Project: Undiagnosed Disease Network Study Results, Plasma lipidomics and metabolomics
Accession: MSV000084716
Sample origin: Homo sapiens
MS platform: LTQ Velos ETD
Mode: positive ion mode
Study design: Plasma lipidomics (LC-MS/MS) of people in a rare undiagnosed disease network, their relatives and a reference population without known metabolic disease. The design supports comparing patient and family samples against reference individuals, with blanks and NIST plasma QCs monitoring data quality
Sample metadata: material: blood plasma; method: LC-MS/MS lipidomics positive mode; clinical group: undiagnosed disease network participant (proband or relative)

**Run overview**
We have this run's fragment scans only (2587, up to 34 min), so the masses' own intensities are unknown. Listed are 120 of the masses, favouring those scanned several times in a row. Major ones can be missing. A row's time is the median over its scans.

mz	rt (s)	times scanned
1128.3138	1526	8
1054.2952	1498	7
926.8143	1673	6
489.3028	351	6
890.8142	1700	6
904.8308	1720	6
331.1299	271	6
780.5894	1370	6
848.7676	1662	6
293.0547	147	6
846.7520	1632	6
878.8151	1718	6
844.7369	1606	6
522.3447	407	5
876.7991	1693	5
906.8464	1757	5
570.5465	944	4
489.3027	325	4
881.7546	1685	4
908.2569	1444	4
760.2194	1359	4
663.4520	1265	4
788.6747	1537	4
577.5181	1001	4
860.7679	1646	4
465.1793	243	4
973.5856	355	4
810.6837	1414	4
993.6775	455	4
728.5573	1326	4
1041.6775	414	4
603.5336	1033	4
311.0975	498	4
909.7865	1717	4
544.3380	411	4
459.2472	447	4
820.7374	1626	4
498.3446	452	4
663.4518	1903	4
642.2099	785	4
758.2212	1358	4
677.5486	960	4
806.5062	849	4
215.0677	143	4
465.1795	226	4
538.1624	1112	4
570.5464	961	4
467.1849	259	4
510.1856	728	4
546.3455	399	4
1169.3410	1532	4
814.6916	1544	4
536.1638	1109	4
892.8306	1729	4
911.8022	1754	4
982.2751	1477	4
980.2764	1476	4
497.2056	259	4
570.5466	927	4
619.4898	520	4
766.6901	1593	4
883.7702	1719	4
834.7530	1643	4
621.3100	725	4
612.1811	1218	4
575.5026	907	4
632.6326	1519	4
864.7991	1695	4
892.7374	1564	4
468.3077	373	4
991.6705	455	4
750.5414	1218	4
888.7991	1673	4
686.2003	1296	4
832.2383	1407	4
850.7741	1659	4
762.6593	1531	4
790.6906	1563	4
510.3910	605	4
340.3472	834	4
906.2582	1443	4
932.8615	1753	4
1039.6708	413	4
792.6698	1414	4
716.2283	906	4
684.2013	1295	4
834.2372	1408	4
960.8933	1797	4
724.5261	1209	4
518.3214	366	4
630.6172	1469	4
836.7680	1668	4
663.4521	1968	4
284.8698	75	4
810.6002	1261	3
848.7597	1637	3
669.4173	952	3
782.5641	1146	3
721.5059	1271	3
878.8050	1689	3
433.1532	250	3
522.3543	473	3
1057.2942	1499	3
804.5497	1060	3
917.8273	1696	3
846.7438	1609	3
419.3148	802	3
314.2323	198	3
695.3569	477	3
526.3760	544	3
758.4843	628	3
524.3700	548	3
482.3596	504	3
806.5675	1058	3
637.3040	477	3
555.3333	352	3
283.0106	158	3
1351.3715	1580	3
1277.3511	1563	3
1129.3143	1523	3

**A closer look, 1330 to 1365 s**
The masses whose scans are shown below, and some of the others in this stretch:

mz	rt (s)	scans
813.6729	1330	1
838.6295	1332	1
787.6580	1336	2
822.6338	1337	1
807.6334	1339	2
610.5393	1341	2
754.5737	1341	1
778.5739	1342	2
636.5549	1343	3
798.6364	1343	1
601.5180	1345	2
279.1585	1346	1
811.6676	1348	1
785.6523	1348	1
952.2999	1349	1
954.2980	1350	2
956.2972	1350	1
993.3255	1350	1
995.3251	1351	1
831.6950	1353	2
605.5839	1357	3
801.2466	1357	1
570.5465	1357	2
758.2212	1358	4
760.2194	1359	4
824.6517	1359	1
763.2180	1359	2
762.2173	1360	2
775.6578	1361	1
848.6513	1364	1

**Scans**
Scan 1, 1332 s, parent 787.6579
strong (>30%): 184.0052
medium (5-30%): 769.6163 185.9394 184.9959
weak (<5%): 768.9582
Ion formula probably C45H90N2O6P+. The selected precursor is its M+2 isotope peak.

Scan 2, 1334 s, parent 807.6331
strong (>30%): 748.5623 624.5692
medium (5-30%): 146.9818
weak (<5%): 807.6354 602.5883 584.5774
Neutral losses: C3H9N to 748.5623. A weak lead: SM 40:2;O2, C45H89N2O6P, [M+Na]+.

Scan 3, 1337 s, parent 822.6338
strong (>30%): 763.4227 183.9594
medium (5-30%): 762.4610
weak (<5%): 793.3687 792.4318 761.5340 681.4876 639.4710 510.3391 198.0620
Ion formula probably C48H89NO7P+. This scan alone may not settle the call. Some main peaks are unassigned, so the spectrum may be mixed.

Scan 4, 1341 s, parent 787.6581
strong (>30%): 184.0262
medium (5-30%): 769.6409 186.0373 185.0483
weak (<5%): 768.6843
Ion formula probably C45H90N2O6P+. The selected precursor is its M+2 isotope peak.

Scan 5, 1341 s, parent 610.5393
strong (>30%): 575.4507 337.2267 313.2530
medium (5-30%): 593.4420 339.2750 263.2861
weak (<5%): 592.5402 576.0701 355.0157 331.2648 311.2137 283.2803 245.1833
Ion formula probably C37H72NO5+. This scan alone may not settle the call. Some main peaks are unassigned, so the spectrum may be mixed.

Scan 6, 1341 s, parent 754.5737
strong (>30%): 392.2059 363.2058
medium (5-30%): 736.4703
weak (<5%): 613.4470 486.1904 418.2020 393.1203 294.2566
Composition C43H81NO7P+; not identified further. This scan alone may not settle the call.

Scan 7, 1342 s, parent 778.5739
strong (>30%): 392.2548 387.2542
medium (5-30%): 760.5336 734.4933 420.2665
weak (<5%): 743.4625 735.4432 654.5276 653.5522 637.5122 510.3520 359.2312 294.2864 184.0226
Composition C45H81NO7P+; not identified further. Likely class: Glycerophospholipids. This scan alone may not settle the call.

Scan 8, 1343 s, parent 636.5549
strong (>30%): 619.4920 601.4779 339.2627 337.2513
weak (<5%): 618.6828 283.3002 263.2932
Ion formula probably C39H74NO5+. This scan alone may not settle the call. Some main peaks are unassigned, so the spectrum may be mixed.

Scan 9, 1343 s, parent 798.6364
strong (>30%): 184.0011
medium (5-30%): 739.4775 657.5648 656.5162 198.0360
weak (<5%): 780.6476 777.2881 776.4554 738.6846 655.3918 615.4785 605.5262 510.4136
Probably PC O-38:3, C46H88NO7P, as [M+H]+. This scan alone may not settle the call.

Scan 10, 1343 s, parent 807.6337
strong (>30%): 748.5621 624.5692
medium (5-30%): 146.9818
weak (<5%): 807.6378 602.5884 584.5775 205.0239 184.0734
Neutral losses: C3H9N to 748.5621. A weak lead: SM 40:2;O2, C45H89N2O6P, [M+Na]+.

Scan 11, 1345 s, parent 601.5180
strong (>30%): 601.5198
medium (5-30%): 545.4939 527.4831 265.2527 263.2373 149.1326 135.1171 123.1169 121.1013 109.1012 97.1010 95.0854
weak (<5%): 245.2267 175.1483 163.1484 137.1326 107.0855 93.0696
Ion formula probably C39H69O4+.

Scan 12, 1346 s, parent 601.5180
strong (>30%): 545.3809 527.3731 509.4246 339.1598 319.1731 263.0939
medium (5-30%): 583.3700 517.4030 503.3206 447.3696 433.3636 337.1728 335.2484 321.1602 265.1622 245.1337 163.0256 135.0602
Ion formula probably C39H69O4+. This scan alone may not settle the call. Some main peaks are unassigned, so the spectrum may be mixed.

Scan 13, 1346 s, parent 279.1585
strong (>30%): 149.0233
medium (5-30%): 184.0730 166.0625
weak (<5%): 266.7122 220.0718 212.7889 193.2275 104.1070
[M+H]+ of C16H22O4; a weak lead is Dibutyl phthalate, CCCCOC(=O)c1ccccc1C(=O)OCCCC or something close to it.

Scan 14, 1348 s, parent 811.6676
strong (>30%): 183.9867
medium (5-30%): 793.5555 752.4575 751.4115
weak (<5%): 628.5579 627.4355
Composition C47H92N2O6P+; not identified further. This scan alone may not settle the call.

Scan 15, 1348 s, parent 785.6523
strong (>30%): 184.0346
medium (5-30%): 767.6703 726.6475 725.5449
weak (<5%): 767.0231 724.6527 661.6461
Composition C45H90N2O6P+; not identified further. This scan alone may not settle the call. Some main peaks are unassigned, so the spectrum may be mixed.

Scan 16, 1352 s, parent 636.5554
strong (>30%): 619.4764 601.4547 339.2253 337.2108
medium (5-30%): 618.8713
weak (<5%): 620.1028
Composition C39H74NO5+; not identified further. This scan alone may not settle the call. Some main peaks are unassigned, so the spectrum may be mixed.

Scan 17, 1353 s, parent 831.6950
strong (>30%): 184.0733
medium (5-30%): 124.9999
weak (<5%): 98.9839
Ion C47H96N2O7P+, likely [M+H]+ of C47H95N2O7P; structure open. This scan alone may not settle the call.

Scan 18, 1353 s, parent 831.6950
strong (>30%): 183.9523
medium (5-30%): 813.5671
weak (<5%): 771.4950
Ion formula probably C47H96N2O7P+. This scan alone may not settle the call.

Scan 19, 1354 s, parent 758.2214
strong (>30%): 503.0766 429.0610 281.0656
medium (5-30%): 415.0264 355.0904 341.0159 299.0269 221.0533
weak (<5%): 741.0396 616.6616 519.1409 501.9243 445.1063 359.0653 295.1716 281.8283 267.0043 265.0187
Likely siloxane background ion. This scan alone may not settle the call.

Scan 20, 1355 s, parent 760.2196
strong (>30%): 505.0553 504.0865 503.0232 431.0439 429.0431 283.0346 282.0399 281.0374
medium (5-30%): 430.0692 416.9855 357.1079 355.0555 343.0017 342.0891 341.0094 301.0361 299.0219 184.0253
Likely siloxane background ion. This scan alone may not settle the call.

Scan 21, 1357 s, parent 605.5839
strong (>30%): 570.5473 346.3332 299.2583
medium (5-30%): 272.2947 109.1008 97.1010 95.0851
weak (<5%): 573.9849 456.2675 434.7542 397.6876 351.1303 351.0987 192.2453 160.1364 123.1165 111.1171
Neutral losses: H2O + NH3 to 570.5473. Low-mass fragments fit 109.1008 C8H13+, 97.1010 C7H13+, 95.0851 C7H11+. No confident formula. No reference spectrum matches.

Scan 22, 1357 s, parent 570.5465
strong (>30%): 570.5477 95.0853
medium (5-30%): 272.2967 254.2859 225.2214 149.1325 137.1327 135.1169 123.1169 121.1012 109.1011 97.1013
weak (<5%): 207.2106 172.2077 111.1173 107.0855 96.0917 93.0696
Ion formula probably C35H72NO4+. This scan alone may not settle the call.

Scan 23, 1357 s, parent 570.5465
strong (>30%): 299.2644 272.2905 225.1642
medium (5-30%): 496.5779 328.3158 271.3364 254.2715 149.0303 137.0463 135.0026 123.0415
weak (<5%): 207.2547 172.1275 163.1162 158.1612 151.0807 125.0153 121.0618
Ion formula probably C35H72NO4+. This scan alone may not settle the call. Some main peaks are unassigned, so the spectrum may be mixed.

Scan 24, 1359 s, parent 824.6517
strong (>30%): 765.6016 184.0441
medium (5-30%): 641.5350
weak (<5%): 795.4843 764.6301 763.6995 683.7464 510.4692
Ion formula probably C48H91NO7P+. This scan alone may not settle the call.

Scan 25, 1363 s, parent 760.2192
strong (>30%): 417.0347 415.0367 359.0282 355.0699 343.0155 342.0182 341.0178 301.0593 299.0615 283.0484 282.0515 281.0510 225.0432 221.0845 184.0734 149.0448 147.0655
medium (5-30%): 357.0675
Low-mass fragments fit 147.0655 C6H11O4+. No confident formula. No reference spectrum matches.

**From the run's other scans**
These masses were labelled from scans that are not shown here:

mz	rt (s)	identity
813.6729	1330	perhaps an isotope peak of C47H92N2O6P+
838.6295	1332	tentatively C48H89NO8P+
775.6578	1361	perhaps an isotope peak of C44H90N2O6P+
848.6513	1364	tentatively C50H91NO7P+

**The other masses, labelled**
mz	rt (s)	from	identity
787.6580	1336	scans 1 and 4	perhaps an isotope peak of C45H90N2O6P+
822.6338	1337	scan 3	tentatively C48H89NO7P+ (the spectrum may be mixed)
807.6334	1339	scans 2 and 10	tentatively SM 40:2;O2, C45H89N2O6P [M+Na]+
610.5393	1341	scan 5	tentatively C37H72NO5+ (the spectrum may be mixed)
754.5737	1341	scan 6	probably C43H81NO7P+
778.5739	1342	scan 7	probably C45H81NO7P+
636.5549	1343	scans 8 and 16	tentatively C39H74NO5+ (the spectrum may be mixed)
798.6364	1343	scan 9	likely PC O-38:3, C46H88NO7P [M+H]+
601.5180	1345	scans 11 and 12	tentatively C39H69O4+
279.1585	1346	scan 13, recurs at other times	tentatively Dibutyl phthalate or an isomer, C16H22O4 [M+H]+, usually a lab contaminant (perhaps background, or a peak's tail)
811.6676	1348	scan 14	probably C47H92N2O6P+
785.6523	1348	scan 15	probably C45H90N2O6P+ (the spectrum may be mixed)
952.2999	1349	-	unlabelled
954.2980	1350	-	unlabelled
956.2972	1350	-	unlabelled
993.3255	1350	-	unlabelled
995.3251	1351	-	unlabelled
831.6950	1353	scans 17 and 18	probably C47H95N2O7P [M+H]+
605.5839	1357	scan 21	unlabelled
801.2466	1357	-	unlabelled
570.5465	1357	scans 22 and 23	tentatively C35H72NO4+
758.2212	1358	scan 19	probably a siloxane background ion
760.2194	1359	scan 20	probably a siloxane background ion
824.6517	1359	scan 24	tentatively C48H91NO7P+
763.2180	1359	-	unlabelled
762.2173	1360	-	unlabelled